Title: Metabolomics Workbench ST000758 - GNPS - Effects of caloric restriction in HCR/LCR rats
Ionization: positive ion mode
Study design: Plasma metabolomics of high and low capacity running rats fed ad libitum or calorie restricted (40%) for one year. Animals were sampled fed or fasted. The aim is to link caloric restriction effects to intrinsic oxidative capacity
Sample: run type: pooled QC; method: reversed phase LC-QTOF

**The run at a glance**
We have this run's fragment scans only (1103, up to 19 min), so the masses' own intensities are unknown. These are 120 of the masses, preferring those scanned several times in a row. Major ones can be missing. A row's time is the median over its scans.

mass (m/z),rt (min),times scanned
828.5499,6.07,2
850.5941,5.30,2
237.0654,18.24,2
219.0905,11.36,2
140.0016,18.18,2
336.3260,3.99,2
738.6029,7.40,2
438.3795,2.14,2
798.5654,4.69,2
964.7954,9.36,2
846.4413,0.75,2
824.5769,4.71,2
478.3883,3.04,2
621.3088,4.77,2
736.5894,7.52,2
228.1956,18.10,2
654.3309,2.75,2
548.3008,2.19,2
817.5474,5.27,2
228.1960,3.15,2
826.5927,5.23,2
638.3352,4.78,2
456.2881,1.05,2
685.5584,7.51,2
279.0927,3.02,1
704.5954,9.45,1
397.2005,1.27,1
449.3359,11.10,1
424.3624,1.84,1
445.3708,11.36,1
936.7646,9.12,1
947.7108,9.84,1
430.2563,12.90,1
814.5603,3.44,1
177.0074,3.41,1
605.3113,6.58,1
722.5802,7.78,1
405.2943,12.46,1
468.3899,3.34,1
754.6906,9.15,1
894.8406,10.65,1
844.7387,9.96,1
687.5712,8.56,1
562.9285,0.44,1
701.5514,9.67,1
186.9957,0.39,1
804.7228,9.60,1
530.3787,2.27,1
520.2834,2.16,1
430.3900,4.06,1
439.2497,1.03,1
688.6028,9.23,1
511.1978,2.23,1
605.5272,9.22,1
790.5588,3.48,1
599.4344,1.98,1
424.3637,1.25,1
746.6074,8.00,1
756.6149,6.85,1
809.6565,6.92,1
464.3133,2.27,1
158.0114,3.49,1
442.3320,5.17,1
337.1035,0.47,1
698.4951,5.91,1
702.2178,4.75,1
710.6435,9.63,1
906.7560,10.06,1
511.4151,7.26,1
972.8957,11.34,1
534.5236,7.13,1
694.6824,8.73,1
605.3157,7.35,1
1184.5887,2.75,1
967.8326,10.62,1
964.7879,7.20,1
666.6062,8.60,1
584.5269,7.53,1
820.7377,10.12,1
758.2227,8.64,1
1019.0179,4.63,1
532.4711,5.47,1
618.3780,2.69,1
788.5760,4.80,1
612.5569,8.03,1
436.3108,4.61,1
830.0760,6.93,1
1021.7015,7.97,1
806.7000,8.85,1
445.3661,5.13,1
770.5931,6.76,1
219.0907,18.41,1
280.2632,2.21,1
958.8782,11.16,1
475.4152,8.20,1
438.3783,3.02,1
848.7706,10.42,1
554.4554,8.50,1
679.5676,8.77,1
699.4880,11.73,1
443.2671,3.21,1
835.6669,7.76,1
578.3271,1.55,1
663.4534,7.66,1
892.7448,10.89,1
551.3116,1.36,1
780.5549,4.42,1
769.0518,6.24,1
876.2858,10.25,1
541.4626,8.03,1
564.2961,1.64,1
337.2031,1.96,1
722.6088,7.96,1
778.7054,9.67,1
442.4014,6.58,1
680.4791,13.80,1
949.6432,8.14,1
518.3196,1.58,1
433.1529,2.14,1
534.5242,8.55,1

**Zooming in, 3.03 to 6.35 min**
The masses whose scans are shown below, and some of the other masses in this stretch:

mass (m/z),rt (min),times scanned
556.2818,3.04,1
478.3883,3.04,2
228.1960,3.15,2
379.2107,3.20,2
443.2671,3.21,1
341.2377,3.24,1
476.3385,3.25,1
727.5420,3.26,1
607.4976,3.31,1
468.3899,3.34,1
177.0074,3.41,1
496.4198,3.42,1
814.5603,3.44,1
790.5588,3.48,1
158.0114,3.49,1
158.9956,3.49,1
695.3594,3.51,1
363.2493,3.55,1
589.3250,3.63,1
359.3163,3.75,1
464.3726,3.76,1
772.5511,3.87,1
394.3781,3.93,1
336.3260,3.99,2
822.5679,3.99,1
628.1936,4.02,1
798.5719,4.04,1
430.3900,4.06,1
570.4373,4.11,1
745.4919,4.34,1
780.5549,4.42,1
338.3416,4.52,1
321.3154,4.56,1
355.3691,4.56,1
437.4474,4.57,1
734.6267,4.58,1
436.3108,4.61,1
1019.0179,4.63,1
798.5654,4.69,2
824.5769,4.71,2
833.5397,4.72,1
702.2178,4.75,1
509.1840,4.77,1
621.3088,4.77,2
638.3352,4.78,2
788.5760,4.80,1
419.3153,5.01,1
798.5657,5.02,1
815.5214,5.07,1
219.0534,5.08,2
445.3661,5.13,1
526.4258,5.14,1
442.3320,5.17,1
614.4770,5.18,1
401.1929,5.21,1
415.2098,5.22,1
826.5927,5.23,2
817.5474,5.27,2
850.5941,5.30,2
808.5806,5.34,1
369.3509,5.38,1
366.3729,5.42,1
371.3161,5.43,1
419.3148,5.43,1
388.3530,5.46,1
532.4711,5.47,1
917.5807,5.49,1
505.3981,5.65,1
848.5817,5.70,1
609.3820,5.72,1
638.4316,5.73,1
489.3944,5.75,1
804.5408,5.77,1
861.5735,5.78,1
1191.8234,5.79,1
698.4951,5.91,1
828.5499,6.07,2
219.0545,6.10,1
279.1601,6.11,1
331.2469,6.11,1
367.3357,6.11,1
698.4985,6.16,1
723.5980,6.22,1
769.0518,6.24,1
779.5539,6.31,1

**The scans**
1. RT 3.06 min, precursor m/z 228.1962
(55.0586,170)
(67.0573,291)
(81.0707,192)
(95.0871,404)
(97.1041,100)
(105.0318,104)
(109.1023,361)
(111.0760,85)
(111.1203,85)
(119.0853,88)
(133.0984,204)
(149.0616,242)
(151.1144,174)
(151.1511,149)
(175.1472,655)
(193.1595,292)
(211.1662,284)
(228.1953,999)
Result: The ion is C13H26NO2+. A better scan would help confirm this.

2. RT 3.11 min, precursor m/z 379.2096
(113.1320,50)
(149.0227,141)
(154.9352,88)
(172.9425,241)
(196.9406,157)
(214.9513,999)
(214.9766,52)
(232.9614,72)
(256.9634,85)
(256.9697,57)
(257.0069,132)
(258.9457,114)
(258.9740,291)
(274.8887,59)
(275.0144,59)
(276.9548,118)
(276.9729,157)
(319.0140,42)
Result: Best ion formula, uncertain: C21H31O6+. A better scan would help confirm this. Some main peaks are unassigned, so the spectrum may be mixed.

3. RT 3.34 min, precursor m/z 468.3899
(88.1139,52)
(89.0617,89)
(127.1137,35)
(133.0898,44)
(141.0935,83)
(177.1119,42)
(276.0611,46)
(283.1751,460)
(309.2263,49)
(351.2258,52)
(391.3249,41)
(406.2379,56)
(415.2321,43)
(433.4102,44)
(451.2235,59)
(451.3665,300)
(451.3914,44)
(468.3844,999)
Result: Neutral losses: NH3 to 451.3665.

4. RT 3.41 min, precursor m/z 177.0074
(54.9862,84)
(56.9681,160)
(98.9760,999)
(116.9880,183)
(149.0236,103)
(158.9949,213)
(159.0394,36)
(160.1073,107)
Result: Likely metal adduct ion.

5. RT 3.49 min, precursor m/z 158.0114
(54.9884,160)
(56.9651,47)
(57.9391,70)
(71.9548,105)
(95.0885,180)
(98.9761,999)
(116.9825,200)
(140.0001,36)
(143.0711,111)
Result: Likely inorganic or metal-containing ion.

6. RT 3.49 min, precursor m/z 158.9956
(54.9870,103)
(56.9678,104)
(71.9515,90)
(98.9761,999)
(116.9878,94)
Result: Likely inorganic or metal-containing ion.

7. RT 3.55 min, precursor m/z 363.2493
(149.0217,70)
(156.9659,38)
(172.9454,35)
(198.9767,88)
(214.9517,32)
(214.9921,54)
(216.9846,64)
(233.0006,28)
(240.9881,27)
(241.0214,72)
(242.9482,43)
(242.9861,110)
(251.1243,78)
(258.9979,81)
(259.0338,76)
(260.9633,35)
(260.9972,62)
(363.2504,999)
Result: Best ion formula, uncertain: C20H36NaO4+. A better scan would help confirm this.

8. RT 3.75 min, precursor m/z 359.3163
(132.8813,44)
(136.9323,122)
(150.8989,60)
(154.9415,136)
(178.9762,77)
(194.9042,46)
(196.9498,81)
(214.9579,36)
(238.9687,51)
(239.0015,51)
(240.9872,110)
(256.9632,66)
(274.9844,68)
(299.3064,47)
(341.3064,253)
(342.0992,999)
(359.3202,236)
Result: Best ion formula, uncertain: C21H43O4+. Some main peaks are unassigned, so the spectrum may be mixed.

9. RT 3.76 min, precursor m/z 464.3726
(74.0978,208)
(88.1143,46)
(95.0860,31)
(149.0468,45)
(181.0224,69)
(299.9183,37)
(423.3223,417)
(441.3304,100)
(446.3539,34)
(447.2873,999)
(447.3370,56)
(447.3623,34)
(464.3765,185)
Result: Best ion formula, uncertain: C28H50NO4+. A better scan would help confirm this. Some main peaks are unassigned, so the spectrum may be mixed.

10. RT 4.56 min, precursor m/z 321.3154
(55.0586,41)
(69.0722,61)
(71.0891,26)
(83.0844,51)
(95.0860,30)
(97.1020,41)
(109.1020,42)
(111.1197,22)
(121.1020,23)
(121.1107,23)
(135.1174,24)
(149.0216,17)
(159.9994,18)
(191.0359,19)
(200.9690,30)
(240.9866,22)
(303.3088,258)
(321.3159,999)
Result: The ion is C22H41O+.

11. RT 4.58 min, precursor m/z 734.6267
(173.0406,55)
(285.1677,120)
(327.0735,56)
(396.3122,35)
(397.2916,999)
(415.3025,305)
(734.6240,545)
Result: Candidate ion formulas, none certain: C43H85NNaO6+, score 0.10.

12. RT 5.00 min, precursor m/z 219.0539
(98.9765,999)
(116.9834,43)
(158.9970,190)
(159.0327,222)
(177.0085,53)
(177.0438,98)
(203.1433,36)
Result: Likely metal adduct ion.

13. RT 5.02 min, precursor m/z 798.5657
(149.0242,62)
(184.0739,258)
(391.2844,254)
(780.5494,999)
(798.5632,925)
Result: The ion is C44H81NO9P+.

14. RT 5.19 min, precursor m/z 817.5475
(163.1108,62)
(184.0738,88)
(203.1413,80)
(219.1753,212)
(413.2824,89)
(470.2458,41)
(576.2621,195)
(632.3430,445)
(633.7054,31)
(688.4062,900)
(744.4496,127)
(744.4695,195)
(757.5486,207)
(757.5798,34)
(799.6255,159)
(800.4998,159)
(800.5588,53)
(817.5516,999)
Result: Best ion formula, uncertain: C48H73N4O7+. A better scan would help confirm this.

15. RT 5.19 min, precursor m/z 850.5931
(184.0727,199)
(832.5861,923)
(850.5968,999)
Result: Likely the lipid PC 40:6;O (C48H84NO9P, [M+H]+). A better scan would help confirm this.
Fragment ions: 850.5968 C48H85NO9P+ (precursor) | 832.5861 C48H83NO8P+ loss of H2O

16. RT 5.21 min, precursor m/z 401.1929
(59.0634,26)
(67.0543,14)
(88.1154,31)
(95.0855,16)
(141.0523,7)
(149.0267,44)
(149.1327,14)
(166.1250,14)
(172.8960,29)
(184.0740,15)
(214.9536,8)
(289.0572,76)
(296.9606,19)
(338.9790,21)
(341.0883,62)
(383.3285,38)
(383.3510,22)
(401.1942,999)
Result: Small ions: 149.1327 C11H17+, 95.0855 C7H11+, 67.0543 C5H7+.

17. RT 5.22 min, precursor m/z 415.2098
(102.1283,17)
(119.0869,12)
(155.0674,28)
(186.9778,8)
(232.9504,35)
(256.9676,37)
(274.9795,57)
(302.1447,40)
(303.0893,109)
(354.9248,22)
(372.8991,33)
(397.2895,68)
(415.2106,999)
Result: Best ion formula, uncertain: C22H32NaO6+. A better scan would help confirm this.

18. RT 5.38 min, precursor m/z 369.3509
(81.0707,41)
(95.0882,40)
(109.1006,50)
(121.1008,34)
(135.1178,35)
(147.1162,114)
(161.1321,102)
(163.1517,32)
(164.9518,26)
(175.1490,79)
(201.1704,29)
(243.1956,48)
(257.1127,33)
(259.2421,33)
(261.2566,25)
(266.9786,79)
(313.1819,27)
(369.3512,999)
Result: The ion is C27H45+.

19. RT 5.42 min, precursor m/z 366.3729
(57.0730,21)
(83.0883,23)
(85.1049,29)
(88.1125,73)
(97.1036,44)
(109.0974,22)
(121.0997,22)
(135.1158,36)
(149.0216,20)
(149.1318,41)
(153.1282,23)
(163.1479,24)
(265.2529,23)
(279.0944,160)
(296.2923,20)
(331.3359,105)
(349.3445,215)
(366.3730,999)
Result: The ion is C24H48NO+. A better scan would help confirm this.

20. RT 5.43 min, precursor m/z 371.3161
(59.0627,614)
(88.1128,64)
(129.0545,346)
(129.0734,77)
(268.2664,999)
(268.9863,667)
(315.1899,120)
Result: Best ion formula, uncertain: C22H43O4+. This spectrum alone may not be enough to confirm it.

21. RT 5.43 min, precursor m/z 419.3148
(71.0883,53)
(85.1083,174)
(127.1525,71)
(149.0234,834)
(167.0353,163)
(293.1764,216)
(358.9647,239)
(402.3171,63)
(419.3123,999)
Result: Candidate ion formulas, none certain: C26H43O4+, score 0.48.

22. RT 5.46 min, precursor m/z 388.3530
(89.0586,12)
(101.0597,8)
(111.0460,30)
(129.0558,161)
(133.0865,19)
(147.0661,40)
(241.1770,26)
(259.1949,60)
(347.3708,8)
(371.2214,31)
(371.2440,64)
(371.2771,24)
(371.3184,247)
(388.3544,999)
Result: Small ions: 133.0865 C6H13O3+, 129.0558 C6H9O3+.

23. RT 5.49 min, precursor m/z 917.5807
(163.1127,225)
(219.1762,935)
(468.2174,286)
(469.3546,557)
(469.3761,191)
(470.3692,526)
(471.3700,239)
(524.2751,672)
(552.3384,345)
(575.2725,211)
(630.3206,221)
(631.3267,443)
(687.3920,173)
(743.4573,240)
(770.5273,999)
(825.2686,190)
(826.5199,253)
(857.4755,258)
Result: Neutral losses: C3H9NO2 to 826.5199. Small ions: 163.1127 C11H15O+.

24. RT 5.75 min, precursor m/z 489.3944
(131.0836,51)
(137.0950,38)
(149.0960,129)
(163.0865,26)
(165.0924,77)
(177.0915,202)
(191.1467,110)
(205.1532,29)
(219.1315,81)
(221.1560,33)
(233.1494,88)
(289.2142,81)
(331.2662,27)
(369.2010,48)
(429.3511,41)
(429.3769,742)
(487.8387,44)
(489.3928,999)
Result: Best ion formula, uncertain: C31H53O4+. A better scan would help confirm this.

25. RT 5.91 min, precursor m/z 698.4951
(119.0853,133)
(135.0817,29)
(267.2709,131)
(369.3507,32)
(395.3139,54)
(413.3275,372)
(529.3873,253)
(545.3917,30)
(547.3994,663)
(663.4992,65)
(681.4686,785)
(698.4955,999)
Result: Neutral losses: NH3 to 681.4686. Candidate ion formulas, none certain: C37H68N3O9+, score 0.54. If right, neutral C37H64N2O9, [M+NH4]+. Under C37H68N3O9+: fragments: 681.4686 C37H65N2O9+, 529.3873 C28H53N2O7+, 413.3275 C24H45O5+, 395.3139 C19H43N2O6+, 119.0853 C9H11+.

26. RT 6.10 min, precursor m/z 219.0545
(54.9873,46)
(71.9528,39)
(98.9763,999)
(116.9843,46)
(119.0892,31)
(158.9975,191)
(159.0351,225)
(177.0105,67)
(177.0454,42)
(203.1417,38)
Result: Likely metal adduct ion.

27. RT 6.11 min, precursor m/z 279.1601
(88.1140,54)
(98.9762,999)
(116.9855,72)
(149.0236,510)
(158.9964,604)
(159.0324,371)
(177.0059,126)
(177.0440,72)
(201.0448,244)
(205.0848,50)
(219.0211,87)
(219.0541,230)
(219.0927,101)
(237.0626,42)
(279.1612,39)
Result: Reads as calcium adduct ion (CaC10H27N2O4+).

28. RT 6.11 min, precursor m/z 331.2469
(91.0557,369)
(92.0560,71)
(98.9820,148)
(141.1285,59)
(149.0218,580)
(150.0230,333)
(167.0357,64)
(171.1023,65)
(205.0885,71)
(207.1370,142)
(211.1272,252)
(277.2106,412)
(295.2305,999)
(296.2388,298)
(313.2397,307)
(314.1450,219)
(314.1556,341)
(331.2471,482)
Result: Small ions: 171.1023 C9H15O3+.

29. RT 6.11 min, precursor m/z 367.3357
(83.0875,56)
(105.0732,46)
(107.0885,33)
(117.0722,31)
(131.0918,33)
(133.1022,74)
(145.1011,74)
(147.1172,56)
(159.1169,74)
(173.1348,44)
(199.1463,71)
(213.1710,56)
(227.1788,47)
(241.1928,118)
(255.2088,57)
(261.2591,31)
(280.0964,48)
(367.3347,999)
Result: Small ions: 159.1169 C12H15+, 147.1172 C11H15+, 145.1011 C11H13+, 133.1022 C10H13+.

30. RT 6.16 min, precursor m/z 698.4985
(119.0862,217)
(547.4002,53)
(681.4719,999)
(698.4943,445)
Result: Best ion formula, uncertain: C42H68NO7+.
Chance of each structure for C42H64O7 [M+NH4]+: CCCCCCCCCCCCCCCCCC(=O)OCC(O)C1OC(c2ccc(C)c(C)c2)OC2COC(c3ccc(C)c(C)c3)OC21: 14% | something else: 86%
Fragment ions: 698.4943 C42H68NO7+ (precursor) | 681.4719 C42H65O7+ loss of NH3 | 547.4002 C33H55O6+ | 119.0862 C9H11+

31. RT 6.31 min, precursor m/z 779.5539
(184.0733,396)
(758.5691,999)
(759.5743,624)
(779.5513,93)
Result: Best ion formula, uncertain: C40H80N2O10P+. Some main peaks are unassigned, so the spectrum may be mixed.

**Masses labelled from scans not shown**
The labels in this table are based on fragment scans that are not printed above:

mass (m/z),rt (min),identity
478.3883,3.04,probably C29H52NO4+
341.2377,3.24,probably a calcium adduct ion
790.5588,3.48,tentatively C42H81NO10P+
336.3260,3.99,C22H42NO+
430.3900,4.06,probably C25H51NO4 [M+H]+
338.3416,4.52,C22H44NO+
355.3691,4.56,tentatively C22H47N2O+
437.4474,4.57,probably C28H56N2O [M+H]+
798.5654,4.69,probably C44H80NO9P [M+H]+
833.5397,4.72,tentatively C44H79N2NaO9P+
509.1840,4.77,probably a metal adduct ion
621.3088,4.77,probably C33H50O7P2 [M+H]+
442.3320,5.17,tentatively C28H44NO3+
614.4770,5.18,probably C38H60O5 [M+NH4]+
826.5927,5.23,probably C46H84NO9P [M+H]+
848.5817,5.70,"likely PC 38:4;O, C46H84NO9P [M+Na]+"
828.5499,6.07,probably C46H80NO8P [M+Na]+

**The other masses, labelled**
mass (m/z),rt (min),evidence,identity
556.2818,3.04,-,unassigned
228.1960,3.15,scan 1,probably C13H26NO2+
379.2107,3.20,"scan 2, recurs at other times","tentatively C21H31O6+ (the spectrum may be mixed) (perhaps background, or a peak's tail)"
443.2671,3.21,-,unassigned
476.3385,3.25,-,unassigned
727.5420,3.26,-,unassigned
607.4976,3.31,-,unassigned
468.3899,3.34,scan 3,unassigned
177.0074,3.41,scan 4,probably a metal adduct ion
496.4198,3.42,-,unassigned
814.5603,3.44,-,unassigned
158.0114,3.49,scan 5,probably an inorganic or metal-containing ion
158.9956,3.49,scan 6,probably an inorganic or metal-containing ion
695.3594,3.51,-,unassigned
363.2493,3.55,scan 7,tentatively C20H36NaO4+
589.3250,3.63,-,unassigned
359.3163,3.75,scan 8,tentatively C21H43O4+ (the spectrum may be mixed)
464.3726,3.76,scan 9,tentatively C28H50NO4+ (the spectrum may be mixed)
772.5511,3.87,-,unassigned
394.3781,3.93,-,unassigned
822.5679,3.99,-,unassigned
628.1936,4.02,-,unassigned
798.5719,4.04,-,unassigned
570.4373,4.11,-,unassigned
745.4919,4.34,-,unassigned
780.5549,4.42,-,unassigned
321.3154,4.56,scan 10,probably C22H41O+
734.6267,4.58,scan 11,unassigned
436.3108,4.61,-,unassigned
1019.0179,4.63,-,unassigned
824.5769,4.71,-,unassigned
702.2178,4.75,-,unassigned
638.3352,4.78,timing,probably [M+NH4]+ of the molecule that gives 621.3088 (C33H50O7P2)
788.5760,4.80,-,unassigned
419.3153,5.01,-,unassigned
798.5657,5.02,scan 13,probably C44H81NO9P+
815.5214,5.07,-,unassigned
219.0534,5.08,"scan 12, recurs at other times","probably a metal adduct ion (perhaps background, or a peak's tail)"
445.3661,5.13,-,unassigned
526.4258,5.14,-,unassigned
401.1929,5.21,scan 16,unassigned
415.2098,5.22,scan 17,tentatively C22H32NaO6+
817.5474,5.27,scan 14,tentatively C48H73N4O7+
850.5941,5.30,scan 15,"likely PC 40:6;O, C48H84NO9P [M+H]+"
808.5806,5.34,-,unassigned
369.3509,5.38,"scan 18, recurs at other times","probably C27H45+ (perhaps background, or a peak's tail)"
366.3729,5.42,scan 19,probably C24H48NO+
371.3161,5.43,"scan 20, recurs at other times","tentatively C22H43O4+ (perhaps background, or a peak's tail)"
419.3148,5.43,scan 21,unassigned
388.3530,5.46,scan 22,unassigned
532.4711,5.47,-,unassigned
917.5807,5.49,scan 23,unassigned
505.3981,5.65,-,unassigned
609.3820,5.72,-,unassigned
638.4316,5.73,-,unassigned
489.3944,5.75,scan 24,tentatively C31H53O4+
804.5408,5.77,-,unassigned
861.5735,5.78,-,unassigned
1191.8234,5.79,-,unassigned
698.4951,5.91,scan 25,unassigned
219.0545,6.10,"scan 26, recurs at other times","probably a metal adduct ion (perhaps background, or a peak's tail)"
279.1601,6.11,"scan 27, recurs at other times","probably a calcium adduct ion (perhaps background, or a peak's tail)"
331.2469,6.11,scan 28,unassigned
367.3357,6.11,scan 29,unassigned
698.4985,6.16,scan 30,tentatively C42H68NO7+
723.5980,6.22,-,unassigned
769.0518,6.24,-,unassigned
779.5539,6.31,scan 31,tentatively C40H80N2O10P+ (the spectrum may be mixed)

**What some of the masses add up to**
- At 4.77 min, 2 masses probably come from one molecule, C33H50O7P2: 621.3088 [M+H]+ and 638.3352 [M+NH4]+.